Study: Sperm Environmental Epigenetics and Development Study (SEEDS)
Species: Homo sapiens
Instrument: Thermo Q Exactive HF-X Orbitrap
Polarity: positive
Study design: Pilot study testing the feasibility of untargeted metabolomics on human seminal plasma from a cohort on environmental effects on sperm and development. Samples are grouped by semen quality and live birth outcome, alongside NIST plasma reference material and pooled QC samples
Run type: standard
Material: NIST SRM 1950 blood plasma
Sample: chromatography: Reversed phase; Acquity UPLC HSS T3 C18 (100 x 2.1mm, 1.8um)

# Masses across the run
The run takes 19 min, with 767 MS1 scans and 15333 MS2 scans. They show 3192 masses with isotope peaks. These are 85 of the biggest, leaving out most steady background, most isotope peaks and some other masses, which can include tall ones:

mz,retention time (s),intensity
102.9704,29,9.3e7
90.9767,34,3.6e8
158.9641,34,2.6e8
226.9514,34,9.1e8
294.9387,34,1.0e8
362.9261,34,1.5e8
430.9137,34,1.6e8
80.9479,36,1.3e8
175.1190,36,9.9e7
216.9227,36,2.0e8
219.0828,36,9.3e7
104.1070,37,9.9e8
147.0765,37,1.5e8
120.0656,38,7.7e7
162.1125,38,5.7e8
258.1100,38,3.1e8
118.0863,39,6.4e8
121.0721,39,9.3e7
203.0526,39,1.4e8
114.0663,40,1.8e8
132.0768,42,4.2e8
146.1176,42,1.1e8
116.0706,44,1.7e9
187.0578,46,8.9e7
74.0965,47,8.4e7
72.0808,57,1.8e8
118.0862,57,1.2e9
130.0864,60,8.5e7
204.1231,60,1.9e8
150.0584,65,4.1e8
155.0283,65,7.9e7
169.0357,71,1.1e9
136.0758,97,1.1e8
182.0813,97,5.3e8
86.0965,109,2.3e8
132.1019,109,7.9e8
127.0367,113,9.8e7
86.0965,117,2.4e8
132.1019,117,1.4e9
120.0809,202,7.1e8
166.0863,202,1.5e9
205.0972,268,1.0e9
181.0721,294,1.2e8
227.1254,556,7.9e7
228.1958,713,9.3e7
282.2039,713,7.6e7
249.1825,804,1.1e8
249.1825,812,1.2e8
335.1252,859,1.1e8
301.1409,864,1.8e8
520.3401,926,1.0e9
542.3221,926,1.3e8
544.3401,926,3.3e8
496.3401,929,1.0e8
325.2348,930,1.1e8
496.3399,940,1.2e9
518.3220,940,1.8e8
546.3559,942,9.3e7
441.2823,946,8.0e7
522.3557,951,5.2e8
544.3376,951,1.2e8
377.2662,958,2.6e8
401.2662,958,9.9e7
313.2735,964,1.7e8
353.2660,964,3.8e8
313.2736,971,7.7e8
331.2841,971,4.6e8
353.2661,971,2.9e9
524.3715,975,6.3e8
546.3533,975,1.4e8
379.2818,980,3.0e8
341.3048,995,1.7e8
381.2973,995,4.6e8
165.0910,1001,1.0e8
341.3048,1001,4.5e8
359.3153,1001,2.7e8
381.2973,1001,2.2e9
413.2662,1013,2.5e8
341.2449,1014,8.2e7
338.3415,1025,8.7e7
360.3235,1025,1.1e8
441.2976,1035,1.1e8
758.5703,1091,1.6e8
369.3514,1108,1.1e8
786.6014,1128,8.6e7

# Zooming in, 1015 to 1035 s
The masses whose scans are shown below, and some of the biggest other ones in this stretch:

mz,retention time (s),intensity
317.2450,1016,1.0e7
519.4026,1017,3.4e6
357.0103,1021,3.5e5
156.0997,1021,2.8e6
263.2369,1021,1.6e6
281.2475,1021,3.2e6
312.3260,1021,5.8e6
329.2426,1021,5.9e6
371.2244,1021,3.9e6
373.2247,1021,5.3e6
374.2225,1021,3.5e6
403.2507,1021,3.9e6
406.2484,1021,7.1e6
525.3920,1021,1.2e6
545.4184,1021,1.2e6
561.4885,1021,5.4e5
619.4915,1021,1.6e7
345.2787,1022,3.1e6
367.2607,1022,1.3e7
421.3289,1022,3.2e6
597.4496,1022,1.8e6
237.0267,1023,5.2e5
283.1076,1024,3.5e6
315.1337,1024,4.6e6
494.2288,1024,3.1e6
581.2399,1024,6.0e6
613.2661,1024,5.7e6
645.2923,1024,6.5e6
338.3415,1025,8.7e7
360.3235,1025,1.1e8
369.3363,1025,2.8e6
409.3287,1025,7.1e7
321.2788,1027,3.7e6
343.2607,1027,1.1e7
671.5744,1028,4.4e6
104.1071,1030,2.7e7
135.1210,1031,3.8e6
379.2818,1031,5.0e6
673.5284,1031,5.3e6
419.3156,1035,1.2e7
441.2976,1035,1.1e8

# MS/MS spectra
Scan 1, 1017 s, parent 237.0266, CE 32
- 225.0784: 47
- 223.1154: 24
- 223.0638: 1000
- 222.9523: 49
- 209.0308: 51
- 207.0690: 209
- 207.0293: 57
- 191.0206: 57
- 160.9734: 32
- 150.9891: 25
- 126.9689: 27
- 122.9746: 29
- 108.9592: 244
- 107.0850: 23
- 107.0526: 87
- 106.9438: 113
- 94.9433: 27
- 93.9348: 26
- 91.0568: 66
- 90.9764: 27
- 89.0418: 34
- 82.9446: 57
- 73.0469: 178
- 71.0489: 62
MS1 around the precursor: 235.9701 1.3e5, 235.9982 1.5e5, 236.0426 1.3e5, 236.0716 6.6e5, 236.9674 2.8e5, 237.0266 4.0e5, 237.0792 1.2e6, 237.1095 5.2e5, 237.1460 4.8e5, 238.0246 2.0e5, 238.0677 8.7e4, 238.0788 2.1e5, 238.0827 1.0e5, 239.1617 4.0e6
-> Likely siloxane background ion. Confidence 0.95. The spectrum may be mixed.

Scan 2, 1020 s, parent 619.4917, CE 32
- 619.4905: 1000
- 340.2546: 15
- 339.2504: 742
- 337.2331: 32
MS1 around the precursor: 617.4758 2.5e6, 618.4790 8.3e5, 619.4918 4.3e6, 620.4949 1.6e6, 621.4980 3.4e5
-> Tentative composition C36H68NaO6+. Confidence 0.61.
Annotated peaks: 339.2504 C18H36NaO4+; 619.4905 C36H68NaO6+ precursor

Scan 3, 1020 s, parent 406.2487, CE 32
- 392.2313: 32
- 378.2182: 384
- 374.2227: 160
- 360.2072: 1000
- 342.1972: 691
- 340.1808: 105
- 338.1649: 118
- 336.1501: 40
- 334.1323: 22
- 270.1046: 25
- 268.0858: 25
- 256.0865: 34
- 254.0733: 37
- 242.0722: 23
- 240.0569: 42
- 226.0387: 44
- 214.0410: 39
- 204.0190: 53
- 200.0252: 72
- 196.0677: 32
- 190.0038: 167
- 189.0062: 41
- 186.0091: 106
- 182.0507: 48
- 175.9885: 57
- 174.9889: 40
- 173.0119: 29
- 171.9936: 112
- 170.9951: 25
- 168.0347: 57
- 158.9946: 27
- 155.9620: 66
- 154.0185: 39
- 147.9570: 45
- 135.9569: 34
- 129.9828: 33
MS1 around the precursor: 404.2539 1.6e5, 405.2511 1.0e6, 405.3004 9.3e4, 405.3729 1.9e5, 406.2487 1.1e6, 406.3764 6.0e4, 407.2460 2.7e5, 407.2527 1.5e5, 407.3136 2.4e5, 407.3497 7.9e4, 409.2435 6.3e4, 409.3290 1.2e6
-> Neutral losses: C2H4 to 378.2182, CH4O to 374.2227, C2H6O to 360.2072. No confident formula. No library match.

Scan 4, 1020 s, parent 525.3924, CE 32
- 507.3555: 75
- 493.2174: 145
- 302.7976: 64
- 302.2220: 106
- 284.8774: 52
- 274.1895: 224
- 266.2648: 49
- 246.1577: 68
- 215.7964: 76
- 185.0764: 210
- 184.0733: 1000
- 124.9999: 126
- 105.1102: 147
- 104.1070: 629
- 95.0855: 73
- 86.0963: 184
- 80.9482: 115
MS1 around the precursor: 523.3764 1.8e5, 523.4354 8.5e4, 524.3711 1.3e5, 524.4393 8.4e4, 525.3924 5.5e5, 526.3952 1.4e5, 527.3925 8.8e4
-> Fragments with one fitting formula: 104.1070 C5H14NO+, 95.0855 C7H11+, 86.0963 C5H12N+. Possible markers: 104.1070 (choline). No confident formula. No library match.

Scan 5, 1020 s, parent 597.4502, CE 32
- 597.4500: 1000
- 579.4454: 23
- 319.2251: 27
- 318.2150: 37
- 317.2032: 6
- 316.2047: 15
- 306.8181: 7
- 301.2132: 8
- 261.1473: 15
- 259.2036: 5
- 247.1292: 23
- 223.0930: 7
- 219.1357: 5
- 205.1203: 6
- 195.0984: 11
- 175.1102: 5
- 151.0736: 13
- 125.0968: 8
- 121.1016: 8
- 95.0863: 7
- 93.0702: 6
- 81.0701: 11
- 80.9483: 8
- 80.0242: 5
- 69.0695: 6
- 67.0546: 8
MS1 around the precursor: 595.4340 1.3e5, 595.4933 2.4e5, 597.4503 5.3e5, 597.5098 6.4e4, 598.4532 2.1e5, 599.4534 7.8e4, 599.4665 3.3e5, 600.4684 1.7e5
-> Tentative composition C36H62NaO5+. Another ion of the same compound would help confirm this. Confidence 0.80.
Annotated peaks: 67.0546 C5H7+; 69.0695 C5H9+; 81.0701 C6H9+; 93.0702 C7H9+; 95.0863 C7H11+; 121.1016 C9H13+; 125.0968 C8H13O+; 151.0736 C7H12NaO2+; 175.1102 C10H16NaO+; 195.0984 C9H16NaO3+; 205.1203 C11H18NaO2+; 219.1357 C12H20NaO2+; 259.2036 C16H28NaO+; 261.1473 C14H22NaO3+; 301.2132 C18H30NaO2+; 316.2047 C20H28O3+•; 319.2251 C18H32NaO3+; 597.4500 C36H62NaO5+ precursor

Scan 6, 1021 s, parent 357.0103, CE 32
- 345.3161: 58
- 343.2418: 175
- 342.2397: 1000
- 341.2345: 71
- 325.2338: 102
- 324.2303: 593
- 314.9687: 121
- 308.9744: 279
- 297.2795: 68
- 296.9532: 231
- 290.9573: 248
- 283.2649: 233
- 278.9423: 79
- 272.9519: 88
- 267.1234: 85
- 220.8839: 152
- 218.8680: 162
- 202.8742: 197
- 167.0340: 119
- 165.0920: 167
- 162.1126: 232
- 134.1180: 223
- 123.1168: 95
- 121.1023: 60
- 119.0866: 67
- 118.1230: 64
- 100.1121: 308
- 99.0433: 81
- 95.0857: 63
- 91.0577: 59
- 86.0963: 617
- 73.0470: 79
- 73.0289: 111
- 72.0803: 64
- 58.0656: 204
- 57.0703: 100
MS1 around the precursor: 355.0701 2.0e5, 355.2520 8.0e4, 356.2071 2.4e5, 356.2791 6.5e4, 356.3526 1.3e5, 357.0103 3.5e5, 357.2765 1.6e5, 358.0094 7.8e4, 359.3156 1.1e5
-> Likely inorganic or metal-containing ion. This scan alone may not settle the call. Confidence 0.78.

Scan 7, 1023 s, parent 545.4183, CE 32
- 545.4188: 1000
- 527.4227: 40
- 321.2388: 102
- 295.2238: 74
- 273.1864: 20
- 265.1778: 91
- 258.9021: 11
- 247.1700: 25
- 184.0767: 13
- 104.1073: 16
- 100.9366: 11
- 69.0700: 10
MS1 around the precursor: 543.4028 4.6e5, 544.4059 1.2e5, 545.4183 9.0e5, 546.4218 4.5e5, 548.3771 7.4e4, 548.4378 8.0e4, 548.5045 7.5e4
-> Fragments with one fitting formula: 104.1073 C5H14NO+, 69.0700 C5H9+. Possible markers: 104.1073 (choline). No confident formula. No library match.

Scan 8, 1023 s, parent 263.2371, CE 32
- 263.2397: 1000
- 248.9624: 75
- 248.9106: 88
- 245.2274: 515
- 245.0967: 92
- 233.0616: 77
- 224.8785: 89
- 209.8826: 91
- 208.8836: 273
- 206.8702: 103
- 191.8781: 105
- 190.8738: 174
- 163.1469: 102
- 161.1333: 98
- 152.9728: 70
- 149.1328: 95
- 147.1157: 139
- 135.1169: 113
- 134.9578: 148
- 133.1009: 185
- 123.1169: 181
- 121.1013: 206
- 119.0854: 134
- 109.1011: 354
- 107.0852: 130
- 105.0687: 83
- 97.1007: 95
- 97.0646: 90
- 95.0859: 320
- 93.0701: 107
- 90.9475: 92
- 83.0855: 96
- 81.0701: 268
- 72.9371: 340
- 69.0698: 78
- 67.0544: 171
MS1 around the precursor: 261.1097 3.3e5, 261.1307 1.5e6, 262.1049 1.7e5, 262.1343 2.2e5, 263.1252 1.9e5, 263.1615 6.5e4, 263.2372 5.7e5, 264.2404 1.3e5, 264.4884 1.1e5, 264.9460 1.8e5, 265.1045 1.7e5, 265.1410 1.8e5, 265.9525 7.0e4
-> Neutral losses: H2O to 245.2274. Fragments with one fitting formula: 149.1328 C11H17+, 135.1169 C10H15+, 133.1009 C10H13+, 123.1169 C9H15+, 121.1013 C9H13+, 119.0854 C9H11+, 109.1011 C8H13+, 107.0852 C8H11+, 97.0646 C6H9O+, 95.0859 C7H11+, 93.0701 C7H9+, 83.0855 C6H11+, 81.0701 C6H9+, 69.0698 C5H9+, 67.0544 C5H7+. No confident formula. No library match.

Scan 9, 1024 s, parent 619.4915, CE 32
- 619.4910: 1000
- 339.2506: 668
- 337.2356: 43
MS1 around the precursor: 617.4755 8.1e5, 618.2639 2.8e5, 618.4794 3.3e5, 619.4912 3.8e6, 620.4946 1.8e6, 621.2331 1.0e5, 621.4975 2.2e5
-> Tentative composition C36H68NaO6+. Confidence 0.61.
Annotated peaks: 337.2356 C18H34NaO4+; 339.2506 C18H36NaO4+; 619.4910 C36H68NaO6+ precursor

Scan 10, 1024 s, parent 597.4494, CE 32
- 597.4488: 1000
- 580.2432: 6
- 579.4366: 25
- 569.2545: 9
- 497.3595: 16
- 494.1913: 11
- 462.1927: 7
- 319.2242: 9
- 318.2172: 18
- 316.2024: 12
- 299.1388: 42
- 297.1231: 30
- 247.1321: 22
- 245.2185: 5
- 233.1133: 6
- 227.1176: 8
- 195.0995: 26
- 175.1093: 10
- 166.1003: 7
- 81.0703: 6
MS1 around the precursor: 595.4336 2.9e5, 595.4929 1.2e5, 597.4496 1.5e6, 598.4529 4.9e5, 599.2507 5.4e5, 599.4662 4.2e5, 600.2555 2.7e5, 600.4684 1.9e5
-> Tentative composition C36H62NaO5+. Another ion of the same compound would help confirm this.

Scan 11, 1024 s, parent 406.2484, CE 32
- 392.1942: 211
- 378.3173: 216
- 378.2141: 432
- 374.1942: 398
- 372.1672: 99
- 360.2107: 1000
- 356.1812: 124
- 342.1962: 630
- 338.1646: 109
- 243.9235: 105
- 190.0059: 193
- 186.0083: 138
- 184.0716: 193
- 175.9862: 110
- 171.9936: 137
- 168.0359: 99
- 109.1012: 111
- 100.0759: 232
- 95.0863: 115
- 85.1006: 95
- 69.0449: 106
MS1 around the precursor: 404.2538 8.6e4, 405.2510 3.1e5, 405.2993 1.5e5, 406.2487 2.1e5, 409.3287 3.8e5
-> Fragments with one fitting formula: 109.1012 C8H13+, 100.0759 C5H10NO+, 69.0449 C3H5N2+. No confident formula. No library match.

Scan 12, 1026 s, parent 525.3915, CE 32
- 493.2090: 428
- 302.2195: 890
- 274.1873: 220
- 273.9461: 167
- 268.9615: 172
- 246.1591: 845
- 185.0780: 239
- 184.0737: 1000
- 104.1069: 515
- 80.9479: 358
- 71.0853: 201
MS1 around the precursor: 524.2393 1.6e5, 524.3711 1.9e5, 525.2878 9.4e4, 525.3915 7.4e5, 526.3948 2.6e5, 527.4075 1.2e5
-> Fragments with one fitting formula: 104.1069 C5H14NO+, 71.0853 C5H11+. Possible markers: 104.1069 (choline). No confident formula. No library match.

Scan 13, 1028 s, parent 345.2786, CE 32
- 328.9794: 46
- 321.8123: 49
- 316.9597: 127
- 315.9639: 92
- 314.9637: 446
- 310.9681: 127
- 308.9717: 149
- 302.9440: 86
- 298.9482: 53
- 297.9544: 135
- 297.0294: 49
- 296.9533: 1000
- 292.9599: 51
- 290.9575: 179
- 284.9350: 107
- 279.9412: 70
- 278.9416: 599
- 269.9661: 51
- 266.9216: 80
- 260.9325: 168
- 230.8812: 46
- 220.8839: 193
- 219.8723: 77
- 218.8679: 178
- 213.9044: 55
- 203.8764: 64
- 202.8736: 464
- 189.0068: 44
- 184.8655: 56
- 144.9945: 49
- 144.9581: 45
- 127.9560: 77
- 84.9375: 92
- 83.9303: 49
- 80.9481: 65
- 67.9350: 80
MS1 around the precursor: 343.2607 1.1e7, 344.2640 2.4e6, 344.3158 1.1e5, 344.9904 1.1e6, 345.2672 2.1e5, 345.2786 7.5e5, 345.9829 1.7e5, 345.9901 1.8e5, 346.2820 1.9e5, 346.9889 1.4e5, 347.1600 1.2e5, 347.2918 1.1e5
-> Ion formula C23H37O2+; adduct and structure open. This scan alone may not settle the call. Some main peaks are unassigned, so the spectrum may be mixed. The spectrum may be mixed.

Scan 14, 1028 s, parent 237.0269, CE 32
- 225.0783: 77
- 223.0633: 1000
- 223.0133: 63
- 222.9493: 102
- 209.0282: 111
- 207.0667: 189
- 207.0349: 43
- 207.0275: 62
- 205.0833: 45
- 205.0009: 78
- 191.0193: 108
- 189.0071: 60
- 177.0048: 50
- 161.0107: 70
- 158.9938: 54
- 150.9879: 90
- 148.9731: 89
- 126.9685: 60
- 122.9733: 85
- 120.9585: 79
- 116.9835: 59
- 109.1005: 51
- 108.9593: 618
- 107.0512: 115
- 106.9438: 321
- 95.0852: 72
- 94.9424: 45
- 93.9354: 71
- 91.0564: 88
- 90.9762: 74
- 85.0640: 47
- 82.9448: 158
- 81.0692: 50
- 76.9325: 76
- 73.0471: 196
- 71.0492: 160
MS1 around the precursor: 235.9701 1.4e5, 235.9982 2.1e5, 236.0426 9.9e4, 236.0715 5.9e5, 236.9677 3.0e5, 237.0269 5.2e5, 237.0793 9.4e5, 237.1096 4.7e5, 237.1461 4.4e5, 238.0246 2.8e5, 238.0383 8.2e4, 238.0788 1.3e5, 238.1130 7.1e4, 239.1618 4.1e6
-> Fragments with one fitting formula: 71.0492 C4H7O+. No confident formula. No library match. The spectrum may be mixed.

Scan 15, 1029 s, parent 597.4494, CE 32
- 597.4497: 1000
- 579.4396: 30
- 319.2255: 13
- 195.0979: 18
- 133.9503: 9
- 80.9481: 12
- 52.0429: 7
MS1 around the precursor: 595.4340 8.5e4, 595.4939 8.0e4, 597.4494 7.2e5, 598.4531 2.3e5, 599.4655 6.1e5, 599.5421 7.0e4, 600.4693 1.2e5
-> Ion formula C36H62NaO5+; adduct and structure open. Another ion of the same compound would help confirm this.

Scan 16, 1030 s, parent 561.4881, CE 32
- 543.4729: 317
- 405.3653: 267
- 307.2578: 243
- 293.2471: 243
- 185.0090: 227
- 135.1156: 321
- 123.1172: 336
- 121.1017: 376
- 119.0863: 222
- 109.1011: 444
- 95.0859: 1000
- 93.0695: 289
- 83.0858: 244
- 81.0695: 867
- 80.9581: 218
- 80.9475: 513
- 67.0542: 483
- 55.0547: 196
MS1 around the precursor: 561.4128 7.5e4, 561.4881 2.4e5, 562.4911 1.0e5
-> Ion formula C36H65O4+; adduct and structure open. Confidence 1.00.
Possible structures for C36H66O5 [M+H-H2O]+ (probability): CCCCCCC(O)CC=CCCCCCCCC(=O)OC(=O)CCCCCCCC=CCC(O)CCCCCC (4%); CCCCCC=CCC(CCCCCCCCC(=O)O)OC(CC=CCCCCC)CCCCCCCCC(=O)O (4%); CCCCCCC(CC=CCCCCCCCC(=O)O)OC(CC=CCCCCCCCC(=O)O)CCCCCC (4%); CCCCCCC(O)CC=CCCCCCCCC(=O)OC(CC=CCCCCCCCC(=O)O)CCCCCC (3%); not listed (85%)
Annotated peaks: 55.0547 C4H7+; 67.0542 C5H7+; 81.0695 C6H9+; 83.0858 C6H11+; 93.0695 C7H9+; 95.0859 C7H11+; 109.1011 C8H13+; 119.0863 C9H11+; 121.1017 C9H13+; 123.1172 C9H15+; 293.2471 C19H33O2+

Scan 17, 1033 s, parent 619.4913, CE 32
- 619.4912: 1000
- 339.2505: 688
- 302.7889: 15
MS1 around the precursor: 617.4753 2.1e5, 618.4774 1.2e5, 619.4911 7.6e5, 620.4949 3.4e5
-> Tentative composition C36H68NaO6+. Confidence 0.61.
Annotated peaks: 339.2505 C18H36NaO4+; 619.4912 C36H68NaO6+ precursor

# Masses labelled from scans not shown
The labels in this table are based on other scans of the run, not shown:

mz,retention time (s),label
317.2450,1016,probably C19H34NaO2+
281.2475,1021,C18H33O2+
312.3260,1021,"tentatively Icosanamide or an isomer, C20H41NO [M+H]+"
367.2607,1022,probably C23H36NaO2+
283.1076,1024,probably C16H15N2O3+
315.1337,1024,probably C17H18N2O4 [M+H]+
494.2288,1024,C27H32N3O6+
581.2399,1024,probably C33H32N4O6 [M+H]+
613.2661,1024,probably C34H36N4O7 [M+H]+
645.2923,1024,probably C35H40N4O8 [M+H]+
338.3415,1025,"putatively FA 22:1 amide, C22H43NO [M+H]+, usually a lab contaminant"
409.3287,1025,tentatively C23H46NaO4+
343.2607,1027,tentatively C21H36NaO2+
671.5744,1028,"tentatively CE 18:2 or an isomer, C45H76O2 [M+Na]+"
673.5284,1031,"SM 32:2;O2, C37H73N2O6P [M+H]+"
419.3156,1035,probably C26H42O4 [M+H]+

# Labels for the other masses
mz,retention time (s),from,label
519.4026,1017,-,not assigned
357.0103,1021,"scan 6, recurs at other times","probably an inorganic or metal-containing ion (perhaps background, or a peak's tail)"
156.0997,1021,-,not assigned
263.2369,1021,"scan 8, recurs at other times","not assigned (perhaps background, or a peak's tail)"
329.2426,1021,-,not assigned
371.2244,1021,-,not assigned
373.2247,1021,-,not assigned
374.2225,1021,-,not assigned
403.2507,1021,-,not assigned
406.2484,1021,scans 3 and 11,not assigned
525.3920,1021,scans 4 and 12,not assigned
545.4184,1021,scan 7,not assigned
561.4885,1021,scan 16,C36H65O4+
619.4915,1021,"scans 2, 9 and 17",tentatively C36H68NaO6+
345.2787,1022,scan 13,probably C23H37O2+ (the spectrum may be mixed)
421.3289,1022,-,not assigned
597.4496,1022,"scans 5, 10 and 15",tentatively C36H62NaO5+
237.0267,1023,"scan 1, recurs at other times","probably a siloxane background ion (perhaps background, or a peak's tail)"
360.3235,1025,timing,"probably [M+Na]+ of the molecule that gives 338.3415 (putatively FA 22:1 amide), usually a lab contaminant"
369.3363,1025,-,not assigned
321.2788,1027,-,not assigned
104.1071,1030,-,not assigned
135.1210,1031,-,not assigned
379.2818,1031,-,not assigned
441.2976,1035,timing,probably [M+Na]+ of the molecule that gives 419.3156 (C26H42O4)

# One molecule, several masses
- At 1025 s, 2 masses probably come from one molecule, putatively FA 22:1 amide (C22H43NO), usually a lab contaminant: 338.3415 [M+H]+ and 360.3235 [M+Na]+.
- At 1035 s, 2 masses probably come from one molecule, C26H42O4: 419.3156 [M+H]+ and 441.2976 [M+Na]+.